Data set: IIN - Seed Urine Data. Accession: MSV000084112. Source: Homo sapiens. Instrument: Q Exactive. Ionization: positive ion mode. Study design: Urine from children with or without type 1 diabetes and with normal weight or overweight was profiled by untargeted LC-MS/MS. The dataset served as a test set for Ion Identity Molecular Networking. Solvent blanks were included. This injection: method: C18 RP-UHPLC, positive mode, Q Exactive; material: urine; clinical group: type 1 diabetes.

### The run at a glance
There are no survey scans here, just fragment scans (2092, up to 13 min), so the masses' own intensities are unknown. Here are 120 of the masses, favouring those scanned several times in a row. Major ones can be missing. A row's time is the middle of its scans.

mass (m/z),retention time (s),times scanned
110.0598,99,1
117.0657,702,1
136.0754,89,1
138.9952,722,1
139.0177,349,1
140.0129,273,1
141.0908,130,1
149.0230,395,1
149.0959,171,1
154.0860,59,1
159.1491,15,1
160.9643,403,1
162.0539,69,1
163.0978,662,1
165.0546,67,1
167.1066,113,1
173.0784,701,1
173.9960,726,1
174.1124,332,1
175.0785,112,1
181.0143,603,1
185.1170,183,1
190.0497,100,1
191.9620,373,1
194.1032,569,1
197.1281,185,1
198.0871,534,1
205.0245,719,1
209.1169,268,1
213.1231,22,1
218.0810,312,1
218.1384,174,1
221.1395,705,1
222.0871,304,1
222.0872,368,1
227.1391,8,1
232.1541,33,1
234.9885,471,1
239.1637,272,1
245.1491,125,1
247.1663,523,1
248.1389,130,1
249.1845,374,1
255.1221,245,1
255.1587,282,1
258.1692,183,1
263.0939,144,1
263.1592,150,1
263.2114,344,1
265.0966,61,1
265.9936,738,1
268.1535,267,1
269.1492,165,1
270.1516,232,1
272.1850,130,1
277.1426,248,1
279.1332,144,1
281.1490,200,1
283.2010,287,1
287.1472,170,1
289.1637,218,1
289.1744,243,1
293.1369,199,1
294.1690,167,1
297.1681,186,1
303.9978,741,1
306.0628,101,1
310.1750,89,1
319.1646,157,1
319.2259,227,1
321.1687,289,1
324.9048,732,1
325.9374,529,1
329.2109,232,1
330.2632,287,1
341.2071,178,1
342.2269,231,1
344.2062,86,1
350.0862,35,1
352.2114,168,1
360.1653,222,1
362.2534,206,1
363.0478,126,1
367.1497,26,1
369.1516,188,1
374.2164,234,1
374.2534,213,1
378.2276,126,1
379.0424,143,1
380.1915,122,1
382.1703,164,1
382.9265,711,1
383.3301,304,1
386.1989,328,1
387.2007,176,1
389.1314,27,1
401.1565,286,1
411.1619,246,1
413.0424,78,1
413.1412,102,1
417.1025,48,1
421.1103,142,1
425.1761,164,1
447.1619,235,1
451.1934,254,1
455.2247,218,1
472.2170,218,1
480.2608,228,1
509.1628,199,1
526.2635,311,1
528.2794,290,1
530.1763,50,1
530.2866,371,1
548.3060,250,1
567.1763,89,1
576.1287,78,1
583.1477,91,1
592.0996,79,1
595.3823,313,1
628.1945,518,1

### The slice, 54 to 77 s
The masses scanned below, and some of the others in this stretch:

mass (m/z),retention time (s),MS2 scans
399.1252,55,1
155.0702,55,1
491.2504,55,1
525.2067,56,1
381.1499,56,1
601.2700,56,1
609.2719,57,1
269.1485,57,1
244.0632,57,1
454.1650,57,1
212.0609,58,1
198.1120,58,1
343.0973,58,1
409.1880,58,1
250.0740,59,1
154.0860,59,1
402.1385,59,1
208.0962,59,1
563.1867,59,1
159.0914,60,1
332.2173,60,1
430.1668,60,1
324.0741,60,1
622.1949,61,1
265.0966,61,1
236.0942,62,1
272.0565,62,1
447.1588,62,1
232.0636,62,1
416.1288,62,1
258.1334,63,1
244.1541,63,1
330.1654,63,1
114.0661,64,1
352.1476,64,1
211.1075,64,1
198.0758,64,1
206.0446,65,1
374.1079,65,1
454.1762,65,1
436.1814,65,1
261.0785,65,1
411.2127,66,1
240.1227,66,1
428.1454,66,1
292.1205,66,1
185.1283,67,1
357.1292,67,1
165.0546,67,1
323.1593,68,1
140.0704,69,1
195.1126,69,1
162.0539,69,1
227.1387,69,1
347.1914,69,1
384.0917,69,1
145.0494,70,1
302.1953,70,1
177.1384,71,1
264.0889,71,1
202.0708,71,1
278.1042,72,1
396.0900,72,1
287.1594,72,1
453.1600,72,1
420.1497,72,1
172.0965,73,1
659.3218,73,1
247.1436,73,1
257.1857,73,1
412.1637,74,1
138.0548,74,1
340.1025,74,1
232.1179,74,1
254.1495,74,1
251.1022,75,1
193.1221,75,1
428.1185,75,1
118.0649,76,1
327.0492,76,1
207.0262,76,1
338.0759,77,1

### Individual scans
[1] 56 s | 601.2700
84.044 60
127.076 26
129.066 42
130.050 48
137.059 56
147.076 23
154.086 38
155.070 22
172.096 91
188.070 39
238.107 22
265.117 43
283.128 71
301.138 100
Possibly a dimer of the ion at 301.138. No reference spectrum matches. Formula candidates: C26H41N4O12+, score 0.47. By mass alone: 154.086 C8H12NO2+, 147.076 C5H11N2O3+, 130.050 C5H8NO3+, 129.066 C5H9N2O2+, 127.076 C7H11O2+, 84.044 C4H6NO+. Possible markers: 84.044 (glutamate or glutamine fragment).

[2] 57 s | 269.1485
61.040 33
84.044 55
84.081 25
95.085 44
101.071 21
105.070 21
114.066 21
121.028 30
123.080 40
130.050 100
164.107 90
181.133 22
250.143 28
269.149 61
Best ion formula, uncertain: C13H21N2O4+.
Assigned peaks:
  84.044 = C4H6NO+
  84.081 = C5H10N+
  95.085 = C7H11+
  101.071 = C4H9N2O+
  105.070 = C8H9+
  121.028 = C7H5O2+
  123.080 = C8H11O+
  130.050 = C5H8NO3+
  164.107 = C10H14NO+
  181.133 = C10H17N2O+
  269.149 = C13H21N2O4+ (precursor)

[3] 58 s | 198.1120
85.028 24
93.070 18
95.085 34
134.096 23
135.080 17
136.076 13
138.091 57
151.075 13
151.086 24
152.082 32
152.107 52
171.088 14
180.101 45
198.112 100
Best formula C10H15NO3 as [M+H]+; not identified further.
Assigned peaks:
  85.028 = C4H5O2+
  93.070 = C7H9+
  95.085 = C7H11+
  134.096 = C9H12N+
  135.080 = C9H11O+
  136.076 = C8H10NO+
  138.091 = C8H12NO+
  151.075 = C9H11O2+
  152.107 = C9H14NO+
  180.101 = C10H14NO2+
  198.112 = C10H16NO3+ (precursor)

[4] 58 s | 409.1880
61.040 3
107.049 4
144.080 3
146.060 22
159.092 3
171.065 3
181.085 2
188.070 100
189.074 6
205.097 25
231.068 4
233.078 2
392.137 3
Composition C22H25N4O4+; not identified further.
Assigned peaks:
  107.049 = C7H7O+
  146.060 = C9H8NO+
  188.070 = C11H10NO2+
  205.097 = C11H13N2O2+

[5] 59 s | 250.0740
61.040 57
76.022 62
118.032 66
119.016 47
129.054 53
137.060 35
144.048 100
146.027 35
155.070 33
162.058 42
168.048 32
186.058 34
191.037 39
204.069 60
C9H16NO5S+; most likely C9H15NO5S as [M+H]+. No structure assigned.
Assigned peaks:
  76.022 = C2H6NS+
  118.032 = C4H8NOS+
  119.016 = C4H7O2S+
  129.054 = C6H9O3+
  137.060 = C8H9O2+
  144.048 = C6H10NOS+
  146.027 = C5H8NO2S+
  155.070 = C8H11O3+
  162.058 = C6H12NO2S+
  168.048 = C8H10NOS+
  186.058 = C8H12NO2S+
  191.037 = C7H11O4S+
  204.069 = C8H14NO3S+
Candidates for C9H15NO5S [M+H]+, with the chance of each:
  CC(=O)NC(CSCC(C)C(=O)O)C(=O)O: 16%
  3-[(2R)-2-acetamido-2-carboxyethyl]sulfanylbutanoic acid, CC(=O)NC(CSC(C)CC(=O)O)C(=O)O: 10%
  other: 74%

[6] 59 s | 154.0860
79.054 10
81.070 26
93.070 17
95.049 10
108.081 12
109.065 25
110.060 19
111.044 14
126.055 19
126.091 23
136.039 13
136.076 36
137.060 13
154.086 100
Composition C8H12NO2+; not identified further.
Assigned peaks:
  79.054 = C6H7+
  81.070 = C6H9+
  93.070 = C7H9+
  95.049 = C6H7O+
  108.081 = C7H10N+
  109.065 = C7H9O+
  110.060 = C6H8NO+
  111.044 = C6H7O2+
  126.055 = C6H8NO2+
  126.091 = C7H12NO+
  136.076 = C8H10NO+
  137.060 = C8H9O2+
  154.086 = C8H12NO2+ (precursor)

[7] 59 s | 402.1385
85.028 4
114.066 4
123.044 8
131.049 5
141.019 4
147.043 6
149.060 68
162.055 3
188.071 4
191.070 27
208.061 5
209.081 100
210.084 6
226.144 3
C17H24NO10+; most likely C17H20O10 as [M+NH4]+. No structure assigned.
Assigned peaks:
  123.044 = C7H7O2+
  131.049 = C9H7O+
  147.043 = C9H7O2+
  149.060 = C9H9O2+
  191.070 = C11H11O3+
  208.061 = C10H10NO4+
  209.081 = C11H13O4+
Candidates for C17H20O10 [M+NH4]+, with the chance of each:
  O=C1CCC(Cc2ccc(O)c(OC3OC(C(=O)O)C(O)C(O)C3O)c2)O1: 18%
  O=C1CCC(Cc2ccc(OC3OC(C(=O)O)C(O)C(O)C3O)c(O)c2)O1: 10%
  other: 72%

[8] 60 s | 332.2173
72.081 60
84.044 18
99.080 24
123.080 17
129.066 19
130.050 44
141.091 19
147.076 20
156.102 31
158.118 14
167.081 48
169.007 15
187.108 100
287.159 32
Best ion formula, uncertain: C15H30N3O5+.
Assigned peaks:
  72.081 = C4H10N+
  84.044 = C4H6NO+
  99.080 = C6H11O+
  123.080 = C8H11O+
  129.066 = C5H9N2O2+
  130.050 = C5H8NO3+
  141.091 = C8H13O2+
  147.076 = C5H11N2O3+
  156.102 = C8H14NO2+
  158.118 = C8H16NO2+
  167.081 = C8H11N2O2+
  187.108 = C8H15N2O3+
  287.159 = C13H23N2O5+

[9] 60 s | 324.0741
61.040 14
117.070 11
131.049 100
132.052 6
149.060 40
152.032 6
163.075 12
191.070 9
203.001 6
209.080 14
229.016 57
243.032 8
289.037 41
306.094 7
C11H18NO8S+; most likely C11H14O8S as [M+NH4]+. No structure assigned.
Assigned peaks:
  117.070 = C9H9+
  131.049 = C9H7O+
  149.060 = C9H9O2+
  163.075 = C10H11O2+
  203.001 = C7H7O5S+
  229.016 = C9H9O5S+
  243.032 = C10H11O5S+
  289.037 = C11H13O7S+
Candidates for C11H14O8S [M+NH4]+, with the chance of each:
  4-hydroxy-5-(4-hydroxy-3-sulfooxyphenyl)pentanoic acid, O=C(O)CCC(O)Cc1ccc(O)c(OS(=O)(=O)O)c1: 25%
  4-Hydroxy-5-(3',4'-dihydroxyphenyl)-valeric acid 4'-sulfate, O=C(O)CCC(O)Cc1ccc(OS(=O)(=O)O)c(O)c1: 7%
  4-hydroxy-5-(dihydroxyphenyl)-valeric acid-O-sulphate, O=C(CCC(O)Cc1ccc(O)c(O)c1)OS(=O)(=O)O: 3%
  other: 65%

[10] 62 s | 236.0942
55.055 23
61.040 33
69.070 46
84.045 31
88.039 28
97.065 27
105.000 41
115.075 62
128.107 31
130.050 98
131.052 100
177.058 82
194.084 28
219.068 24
C9H18NO4S+; most likely C9H17NO4S as [M+H]+. No structure assigned.
Assigned peaks:
  55.055 = C4H7+
  69.070 = C5H9+
  84.045 = C4H6NO+
  88.039 = C3H6NO2+
  97.065 = C6H9O+
  105.000 = C3H5O2S+
  115.075 = C6H11O2+
  128.107 = C7H14NO+
  130.050 = C5H8NO3+
  131.052 = C6H11OS+
  177.058 = C7H13O3S+
  194.084 = C7H16NO3S+
  219.068 = C9H15O4S+
Candidates for C9H17NO4S [M+H]+, with the chance of each:
  6-(2-amino-2-carboxyethyl)sulfanylhexanoic acid, NC(CSCCCCCC(=O)O)C(=O)O: 38%
  other: 62%

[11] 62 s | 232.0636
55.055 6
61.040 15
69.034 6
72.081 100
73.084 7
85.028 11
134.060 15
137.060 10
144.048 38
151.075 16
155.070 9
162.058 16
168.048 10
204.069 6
Appears at about the same time as scan 5, and together they fit one molecule, C9H15NO5S, as [M+H]+ there and [M+H-H2O]+ here. So this ion is probably C9H14NO4S+.
Assigned peaks:
  55.055 = C4H7+
  69.034 = C4H5O+
  72.081 = C4H10N+
  85.028 = C4H5O2+
  134.060 = C8H8NO+
  137.060 = C8H9O2+
  144.048 = C6H10NOS+
  151.075 = C9H11O2+
  155.070 = C8H11O3+
  162.058 = C6H12NO2S+
  168.048 = C8H10NOS+
  204.069 = C8H14NO3S+
Candidates for C9H15NO5S [M+H-H2O]+, with the chance of each:
  CC(=O)NC(CSCC(C)C(=O)O)C(=O)O: 7%
  CC(=O)NC(CSCCCC(=O)O)C(=O)O (in silico): 3%
  other: 90%

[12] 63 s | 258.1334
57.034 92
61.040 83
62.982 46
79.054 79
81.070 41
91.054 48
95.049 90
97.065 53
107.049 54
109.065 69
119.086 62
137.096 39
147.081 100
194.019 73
Best ion formula, uncertain: C12H20NO5+.
Assigned peaks:
  57.034 = C3H5O+
  79.054 = C6H7+
  81.070 = C6H9+
  91.054 = C7H7+
  95.049 = C6H7O+
  97.065 = C6H9O+
  107.049 = C7H7O+
  109.065 = C7H9O+
  119.086 = C9H11+
  137.096 = C9H13O+
  147.081 = C10H11O+

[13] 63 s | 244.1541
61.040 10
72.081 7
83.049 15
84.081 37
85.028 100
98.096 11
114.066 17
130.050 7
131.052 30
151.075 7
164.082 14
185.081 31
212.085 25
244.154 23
Level 3: CAR 5:1 | C12H21NO4 | [M+H]+.
Assigned peaks:
  72.081 = C4H10N+
  83.049 = C5H7O+
  84.081 = C5H10N+
  85.028 = C4H5O2+
  98.096 = C6H12N+
  130.050 = C5H8NO3+
  151.075 = C9H11O2+
  185.081 = C9H13O4+
  244.154 = C12H22NO4+ (precursor)

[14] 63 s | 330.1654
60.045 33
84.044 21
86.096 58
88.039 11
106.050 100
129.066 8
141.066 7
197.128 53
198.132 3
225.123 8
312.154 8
Composition C14H24N3O6+; not identified further. Likely class: Carboxylic acids and derivatives.
Assigned peaks:
  60.045 = C2H6NO+
  84.044 = C4H6NO+
  86.096 = C5H12N+
  88.039 = C3H6NO2+
  106.050 = C3H8NO3+
  129.066 = C5H9N2O2+
  141.066 = C6H9N2O2+
  197.128 = C10H17N2O2+
  225.123 = C11H17N2O3+
  312.154 = C14H22N3O5+
Candidates, with the chance of each:
  Glu-Leu-Ser, CC(C)CC(NC(=O)C(N)CCC(=O)O)C(=O)NC(CO)C(=O)O as [M+H-H2O]+: 12%
  CC(C)CC(NC(=O)C1CCC(=O)N1)C(=O)NC(CO)C(=O)O as [M+H]+ (in silico): 7%
  Glu-Ile-Ser, CCC(C)C(NC(=O)C(N)CCC(=O)O)C(=O)NC(CO)C(=O)O as [M+H-H2O]+: 4%
  other: 77%

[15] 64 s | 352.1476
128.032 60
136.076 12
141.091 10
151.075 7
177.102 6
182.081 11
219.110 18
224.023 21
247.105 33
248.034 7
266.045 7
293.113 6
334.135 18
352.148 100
C14H23N3NaO6+; most likely C14H23N3O6 as [M+Na]+. No structure assigned.
Assigned peaks:
  128.032 = C3H7NNaO3+
  136.076 = C8H10NO+
  141.091 = C8H13O2+
  151.075 = C9H11O2+
  177.102 = C10H13N2O+
  182.081 = C9H12NO3+
  219.110 = C10H16N2NaO2+
  247.105 = C11H16N2NaO3+
  293.113 = C14H17N2O5+
  352.148 = C14H23N3NaO6+ (precursor)

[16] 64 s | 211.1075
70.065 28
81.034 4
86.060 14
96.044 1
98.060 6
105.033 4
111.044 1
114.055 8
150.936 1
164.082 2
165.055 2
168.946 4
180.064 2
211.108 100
Composition C10H15N2O3+; not identified further.
Assigned peaks:
  70.065 = C4H8N+
  81.034 = C5H5O+
  86.060 = C4H8NO+
  96.044 = C5H6NO+
  98.060 = C5H8NO+
  105.033 = C7H5O+
  111.044 = C6H7O2+
  114.055 = C5H8NO2+
  165.055 = C9H9O3+
  211.108 = C10H15N2O3+ (precursor)

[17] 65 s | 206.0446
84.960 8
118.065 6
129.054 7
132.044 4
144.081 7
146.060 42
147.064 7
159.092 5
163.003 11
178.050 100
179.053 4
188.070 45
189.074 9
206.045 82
C10H8NO4+; most likely C10H7NO4 as [M+H]+. No structure assigned.
Assigned peaks:
  118.065 = C8H8N+
  132.044 = C8H6NO+
  178.050 = C9H8NO3+
  206.045 = C10H8NO4+ (precursor)
Candidates for C10H7NO4 [M+H]+, with the chance of each:
  xanthurenic acid, O=C(O)c1cc(O)c2cccc(O)c2n1: 22%
  6-hydroxykynurenic acid, O=C(O)c1cc(=O)c2cc(O)ccc2[nH]1: 4%
  other: 74%

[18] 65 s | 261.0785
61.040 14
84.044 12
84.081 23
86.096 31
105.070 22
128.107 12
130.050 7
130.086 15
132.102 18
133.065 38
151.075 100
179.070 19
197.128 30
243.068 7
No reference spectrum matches. No confident formula. By mass alone: 105.070 C8H9+.

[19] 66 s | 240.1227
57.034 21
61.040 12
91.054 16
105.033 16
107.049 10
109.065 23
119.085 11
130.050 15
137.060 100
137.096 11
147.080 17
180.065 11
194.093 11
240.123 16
C12H18NO4+; most likely C12H17NO4 as [M+H]+. No structure assigned.
Assigned peaks:
  57.034 = C3H5O+
  91.054 = C7H7+
  105.033 = C7H5O+
  107.049 = C7H7O+
  109.065 = C7H9O+
  119.085 = C9H11+
  130.050 = C5H8NO3+
  137.060 = C8H9O2+
  137.096 = C9H13O+
  147.080 = C10H11O+
  180.065 = C9H10NO3+
  240.123 = C12H18NO4+ (precursor)

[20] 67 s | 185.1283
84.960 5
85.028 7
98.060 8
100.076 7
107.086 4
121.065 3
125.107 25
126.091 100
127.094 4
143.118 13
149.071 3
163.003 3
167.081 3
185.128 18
Composition C9H17N2O2+; not identified further.
Assigned peaks:
  85.028 = C4H5O2+
  98.060 = C5H8NO+
  100.076 = C5H10NO+
  125.107 = C7H13N2+
  126.091 = C7H12NO+
  143.118 = C7H15N2O+
  185.128 = C9H17N2O2+ (precursor)

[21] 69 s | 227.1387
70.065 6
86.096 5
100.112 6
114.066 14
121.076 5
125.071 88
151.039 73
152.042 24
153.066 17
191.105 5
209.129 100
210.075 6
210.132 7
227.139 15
C11H19N2O3+; most likely C11H18N2O3 as [M+H]+. No structure assigned.
Assigned peaks:
  70.065 = C4H8N+
  86.096 = C5H12N+
  100.112 = C6H14N+
  121.076 = C7H9N2+
  125.071 = C6H9N2O+
  153.066 = C7H9N2O2+
  209.129 = C11H17N2O2+
  227.139 = C11H19N2O3+ (precursor)
Candidates for C11H18N2O3 [M+H]+, with the chance of each:
  cyclo(2-Hydroxy-Pro-Leu), CC(C)CC1NC(=O)C2(O)CCCN2C1=O: 7%
  Cyclo-(L-Pro-4-OH-Leu), CC(C)(O)CC1NC(=O)C2CCCN2C1=O: 6%
  other: 87%

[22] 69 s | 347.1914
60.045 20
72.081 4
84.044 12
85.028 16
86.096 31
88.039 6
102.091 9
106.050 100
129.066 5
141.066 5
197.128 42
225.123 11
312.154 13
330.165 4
C14H27N4O6+; most likely C14H23N3O6 as [M+NH4]+. No structure assigned.
Assigned peaks:
  60.045 = C2H6NO+
  84.044 = C4H6NO+
  85.028 = C4H5O2+
  86.096 = C5H12N+
  88.039 = C3H6NO2+
  102.091 = C5H12NO+
  106.050 = C3H8NO3+
  129.066 = C5H9N2O2+
  141.066 = C6H9N2O2+
  197.128 = C10H17N2O2+
  225.123 = C11H17N2O3+
  312.154 = C14H22N3O5+
Candidates, with the chance of each:
  Gln-Ile-Ser, CCC(C)C(NC(=O)C(N)CCC(N)=O)C(=O)NC(CO)C(=O)O as [M+H]+: 5%
  Gln-Leu-Ser, CC(C)CC(NC(=O)C(N)CCC(N)=O)C(=O)NC(CO)C(=O)O as [M+H]+: 5%
  CC(C)CC(NC(=O)C1CCC(=O)N1)C(=O)NC(CO)C(=O)O as [M+NH4]+ (in silico): 4%
  other: 86%

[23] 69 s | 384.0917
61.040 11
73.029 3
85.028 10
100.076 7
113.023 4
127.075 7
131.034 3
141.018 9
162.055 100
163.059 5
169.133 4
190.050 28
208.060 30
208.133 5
C16H18NO10+; most likely C16H17NO10 as [M+H]+. No structure assigned.
Assigned peaks:
  85.028 = C4H5O2+
  100.076 = C5H10NO+
  113.023 = C5H5O3+
  127.075 = C7H11O2+
  141.018 = C6H5O4+
  162.055 = C9H8NO2+
  190.050 = C10H8NO3+
  208.060 = C10H10NO4+

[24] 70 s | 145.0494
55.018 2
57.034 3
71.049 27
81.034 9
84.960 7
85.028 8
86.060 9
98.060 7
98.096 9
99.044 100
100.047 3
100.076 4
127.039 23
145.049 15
Composition C6H9O4+; not identified further.
Assigned peaks:
  71.049 = C4H7O+
  81.034 = C5H5O+
  85.028 = C4H5O2+
  99.044 = C5H7O2+
  127.039 = C6H7O3+
  145.049 = C6H9O4+ (precursor)

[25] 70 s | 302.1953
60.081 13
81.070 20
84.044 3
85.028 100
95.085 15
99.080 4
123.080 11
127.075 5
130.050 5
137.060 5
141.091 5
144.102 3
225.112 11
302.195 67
[M+H]+ of CAR 8:1;O, C15H27NO5 (rule-based lipid annotation).
Assigned peaks:
  60.081 = C3H10N+
  81.070 = C6H9+
  85.028 = C4H5O2+
  95.085 = C7H11+
  123.080 = C8H11O+
  127.075 = C7H11O2+
  130.050 = C5H8NO3+
  137.060 = C8H9O2+
  141.091 = C8H13O2+
  225.112 = C12H17O4+
  302.195 = C15H28NO5+ (precursor)

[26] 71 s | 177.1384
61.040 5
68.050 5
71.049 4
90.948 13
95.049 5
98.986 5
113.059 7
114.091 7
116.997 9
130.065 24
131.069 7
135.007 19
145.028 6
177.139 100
Best ion formula, uncertain: C11H17N2+.

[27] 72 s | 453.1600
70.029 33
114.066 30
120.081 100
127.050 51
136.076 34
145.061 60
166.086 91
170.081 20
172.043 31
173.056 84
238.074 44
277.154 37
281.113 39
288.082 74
C19H25N4O9+; most likely C19H24N4O9 as [M+H]+. No structure assigned.
Assigned peaks:
  70.029 = C3H4NO+
  114.066 = C4H8N3O+
  120.081 = C8H10N+
  127.050 = C5H7N2O2+
  136.076 = C8H10NO+
  145.061 = C5H9N2O3+
  166.086 = C9H12NO2+
  170.081 = C8H12NO3+
  173.056 = C6H9N2O4+
  238.074 = C14H10N2O2+•
  277.154 = C15H21N2O3+
  281.113 = C13H17N2O5+
  288.082 = C10H14N3O7+
Candidates for C19H24N4O9 [M+H]+, with the chance of each:
  NCC(=O)NC(CC(=O)O)C(=O)NC(CC(=O)O)C(=O)NC(Cc1ccccc1)C(=O)O (in silico): 7%
  NC(CC(=O)O)C(=O)NCC(=O)NC(CC(=O)O)C(=O)NC(Cc1ccccc1)C(=O)O (in silico): 4%
  other: 89%

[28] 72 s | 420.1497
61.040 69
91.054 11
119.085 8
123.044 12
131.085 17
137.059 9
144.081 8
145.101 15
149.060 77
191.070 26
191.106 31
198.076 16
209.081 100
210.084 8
C17H26NO11+; most likely C17H22O11 as [M+NH4]+. No structure assigned.
Assigned peaks:
  91.054 = C7H7+
  119.085 = C9H11+
  123.044 = C7H7O2+
  131.085 = C10H11+
  137.059 = C8H9O2+
  145.101 = C11H13+
  149.060 = C9H9O2+
  191.070 = C11H11O3+
  191.106 = C12H15O2+
  198.076 = C9H12NO4+
  209.081 = C11H13O4+
Candidates for C17H22O11 [M+NH4]+, with the chance of each:
  O=C(CCC(O)Cc1ccc(O)c(O)c1)OC1OC(C(=O)O)C(O)C(O)C1O: 18%
  O=C(CCC(O)Cc1cc(O)cc(O)c1)OC1OC(C(=O)O)C(O)C(O)C1O: 4%
  other: 78%

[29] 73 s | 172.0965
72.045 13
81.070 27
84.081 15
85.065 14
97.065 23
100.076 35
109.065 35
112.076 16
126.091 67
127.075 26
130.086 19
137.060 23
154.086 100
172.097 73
C8H14NO3+; most likely C8H13NO3 as [M+H]+. No structure assigned.
Assigned peaks:
  72.045 = C3H6NO+
  81.070 = C6H9+
  84.081 = C5H10N+
  85.065 = C5H9O+
  97.065 = C6H9O+
  100.076 = C5H10NO+
  109.065 = C7H9O+
  112.076 = C6H10NO+
  126.091 = C7H12NO+
  127.075 = C7H11O2+
  130.086 = C6H12NO2+
  137.060 = C8H9O2+
  154.086 = C8H12NO2+
  172.097 = C8H14NO3+ (precursor)

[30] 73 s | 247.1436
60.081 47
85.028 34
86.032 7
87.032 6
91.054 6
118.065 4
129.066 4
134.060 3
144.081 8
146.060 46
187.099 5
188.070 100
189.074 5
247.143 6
C14H18N2O2, [M+H]+: Hypaphorine or an isomer (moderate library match). C[N+](C)(C)C(Cc1c[nH]c2ccccc12)C(=O)[O-].
Assigned peaks:
  60.081 = C3H10N+
  118.065 = C8H8N+
  144.081 = C10H10N+
  146.060 = C9H8NO+
  188.070 = C11H10NO2+
  247.143 = C14H19N2O2+ (precursor)

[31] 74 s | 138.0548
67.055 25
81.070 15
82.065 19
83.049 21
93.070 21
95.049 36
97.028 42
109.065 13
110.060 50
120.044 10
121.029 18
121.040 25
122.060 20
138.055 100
Composition C7H8NO2+; not identified further.
Assigned peaks:
  67.055 = C5H7+
  82.065 = C5H8N+
  83.049 = C5H7O+
  95.049 = C6H7O+
  97.028 = C5H5O2+
  110.060 = C6H8NO+
  120.044 = C7H6NO+
  121.029 = C7H5O2+
  138.055 = C7H8NO2+ (precursor)

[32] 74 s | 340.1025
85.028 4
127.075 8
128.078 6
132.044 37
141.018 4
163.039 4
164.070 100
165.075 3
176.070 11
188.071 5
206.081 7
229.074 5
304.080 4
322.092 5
C15H18NO8+; most likely C15H17NO8 as [M+H]+. No structure assigned.
Assigned peaks:
  127.075 = C7H11O2+
  132.044 = C8H6NO+
  141.018 = C6H5O4+
  164.070 = C9H10NO2+
  176.070 = C10H10NO2+
  188.071 = C11H10NO2+
  206.081 = C11H12NO3+
  322.092 = C15H16NO7+

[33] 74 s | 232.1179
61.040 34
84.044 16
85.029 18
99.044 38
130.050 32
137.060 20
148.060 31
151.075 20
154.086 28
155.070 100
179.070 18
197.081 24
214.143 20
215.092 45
Composition C10H18NO5+; not identified further.
Assigned peaks:
  85.029 = C4H5O2+
  99.044 = C5H7O2+
  137.060 = C8H9O2+
  151.075 = C9H11O2+
  154.086 = C8H12NO2+
  155.070 = C8H11O3+
  179.070 = C10H11O3+
  197.081 = C10H13O4+
  215.092 = C10H15O5+

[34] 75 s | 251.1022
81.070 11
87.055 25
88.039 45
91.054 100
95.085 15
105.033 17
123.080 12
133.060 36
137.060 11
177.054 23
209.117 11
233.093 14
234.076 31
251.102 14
C12H15N2O4+; most likely C12H14N2O4 as [M+H]+. No structure assigned.
Assigned peaks:
  81.070 = C6H9+
  87.055 = C3H7N2O+
  88.039 = C3H6NO2+
  91.054 = C7H7+
  95.085 = C7H11+
  105.033 = C7H5O+
  123.080 = C8H11O+
  133.060 = C4H9N2O3+
  137.060 = C8H9O2+
  177.054 = C10H9O3+
  233.093 = C12H13N2O3+
  234.076 = C12H12NO4+
  251.102 = C12H15N2O4+ (precursor)
Candidates for C12H14N2O4 [M+H]+, with the chance of each:
  4-amino-4-oxo-2-[(2-phenylacetyl)amino]butanoic acid, NC(=O)CC(NC(=O)Cc1ccccc1)C(=O)O: 47%
  2-amino-4-oxo-4-[(2-phenylacetyl)amino]butanoic acid, NC(CC(=O)NC(=O)Cc1ccccc1)C(=O)O: 4%
  other: 49%

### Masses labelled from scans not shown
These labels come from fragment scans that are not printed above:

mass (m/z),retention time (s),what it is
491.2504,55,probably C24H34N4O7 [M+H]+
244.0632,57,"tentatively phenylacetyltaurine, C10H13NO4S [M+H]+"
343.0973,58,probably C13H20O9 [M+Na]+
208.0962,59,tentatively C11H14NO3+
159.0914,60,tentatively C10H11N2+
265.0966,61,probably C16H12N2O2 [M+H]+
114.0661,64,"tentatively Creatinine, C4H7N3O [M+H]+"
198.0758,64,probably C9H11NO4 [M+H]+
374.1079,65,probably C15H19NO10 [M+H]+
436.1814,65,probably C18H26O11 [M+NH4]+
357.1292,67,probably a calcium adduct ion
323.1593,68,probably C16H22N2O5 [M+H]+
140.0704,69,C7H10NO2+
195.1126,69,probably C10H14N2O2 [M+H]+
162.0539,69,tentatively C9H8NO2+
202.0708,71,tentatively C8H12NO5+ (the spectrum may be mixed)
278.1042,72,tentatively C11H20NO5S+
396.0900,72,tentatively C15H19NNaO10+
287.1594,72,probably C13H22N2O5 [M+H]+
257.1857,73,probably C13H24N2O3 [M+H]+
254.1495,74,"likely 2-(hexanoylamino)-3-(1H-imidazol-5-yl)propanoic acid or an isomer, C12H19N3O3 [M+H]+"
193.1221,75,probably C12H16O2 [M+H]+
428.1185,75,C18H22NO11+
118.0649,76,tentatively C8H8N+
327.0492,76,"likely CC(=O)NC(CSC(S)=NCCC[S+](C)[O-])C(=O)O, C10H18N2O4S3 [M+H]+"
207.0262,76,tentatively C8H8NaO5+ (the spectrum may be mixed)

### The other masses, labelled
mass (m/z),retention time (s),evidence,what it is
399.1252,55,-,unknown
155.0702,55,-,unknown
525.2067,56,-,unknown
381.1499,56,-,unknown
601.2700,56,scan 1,unknown
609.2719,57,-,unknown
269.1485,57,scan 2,tentatively C13H21N2O4+
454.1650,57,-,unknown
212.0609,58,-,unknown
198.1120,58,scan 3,probably C10H15NO3 [M+H]+
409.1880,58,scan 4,C22H25N4O4+
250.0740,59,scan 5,probably C9H15NO5S [M+H]+
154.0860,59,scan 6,C8H12NO2+
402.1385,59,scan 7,probably C17H20O10 [M+NH4]+
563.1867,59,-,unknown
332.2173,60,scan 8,tentatively C15H30N3O5+
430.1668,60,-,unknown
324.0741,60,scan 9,probably C11H14O8S [M+NH4]+
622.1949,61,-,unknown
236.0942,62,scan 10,probably C9H17NO4S [M+H]+
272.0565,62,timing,probably [M+Na]+ of the molecule that gives 250.0740 (C9H15NO5S)
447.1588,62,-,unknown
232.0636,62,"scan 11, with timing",probably [M+H-H2O]+ of the molecule that gives 250.0740 (C9H15NO5S)
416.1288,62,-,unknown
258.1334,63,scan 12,tentatively C12H20NO5+
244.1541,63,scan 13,"CAR 5:1, C12H21NO4 [M+H]+"
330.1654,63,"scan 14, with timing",probably [M+H]+ of the molecule that gives 352.1476 (C14H23N3O6)
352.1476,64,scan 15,probably C14H23N3O6 [M+Na]+
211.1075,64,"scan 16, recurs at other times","C10H15N2O3+ (perhaps background, or a peak's tail)"
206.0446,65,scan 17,probably C10H7NO4 [M+H]+
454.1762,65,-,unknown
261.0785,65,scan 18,unknown
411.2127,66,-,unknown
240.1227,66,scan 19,probably C12H17NO4 [M+H]+
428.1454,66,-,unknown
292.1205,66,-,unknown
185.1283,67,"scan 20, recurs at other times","C9H17N2O2+ (perhaps background, or a peak's tail)"
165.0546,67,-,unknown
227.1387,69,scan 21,probably C11H18N2O3 [M+H]+
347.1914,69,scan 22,probably C14H23N3O6 [M+NH4]+
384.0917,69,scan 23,probably C16H17NO10 [M+H]+
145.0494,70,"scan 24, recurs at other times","C6H9O4+ (perhaps background, or a peak's tail)"
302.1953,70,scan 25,"CAR 8:1;O, C15H27NO5 [M+H]+"
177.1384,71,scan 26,tentatively C11H17N2+
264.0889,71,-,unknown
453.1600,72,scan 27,probably C19H24N4O9 [M+H]+
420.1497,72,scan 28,probably C17H22O11 [M+NH4]+
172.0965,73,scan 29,probably C8H13NO3 [M+H]+
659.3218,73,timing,probably [2M+H]+ of the molecule that gives 347.1914 (C14H23N3O6)
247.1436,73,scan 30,"tentatively Hypaphorine or an isomer, C14H18N2O2 [M+H]+"
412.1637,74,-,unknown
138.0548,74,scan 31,C7H8NO2+
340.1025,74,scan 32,probably C15H17NO8 [M+H]+
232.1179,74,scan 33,C10H18NO5+
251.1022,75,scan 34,probably C12H14N2O4 [M+H]+
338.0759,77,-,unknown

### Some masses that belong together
- At 59 s, 3 masses probably come from one molecule, C9H15NO5S: 250.0740 [M+H]+, 272.0565 [M+Na]+ and 232.0636 [M+H-H2O]+.
- At 64 s, 2 masses probably come from one molecule, C14H23N3O6: 352.1476 [M+Na]+ and 330.1654 [M+H]+.
- At 69 s, 2 masses probably come from one molecule, C14H23N3O6: 347.1914 [M+NH4]+ and 659.3218 [2M+H]+.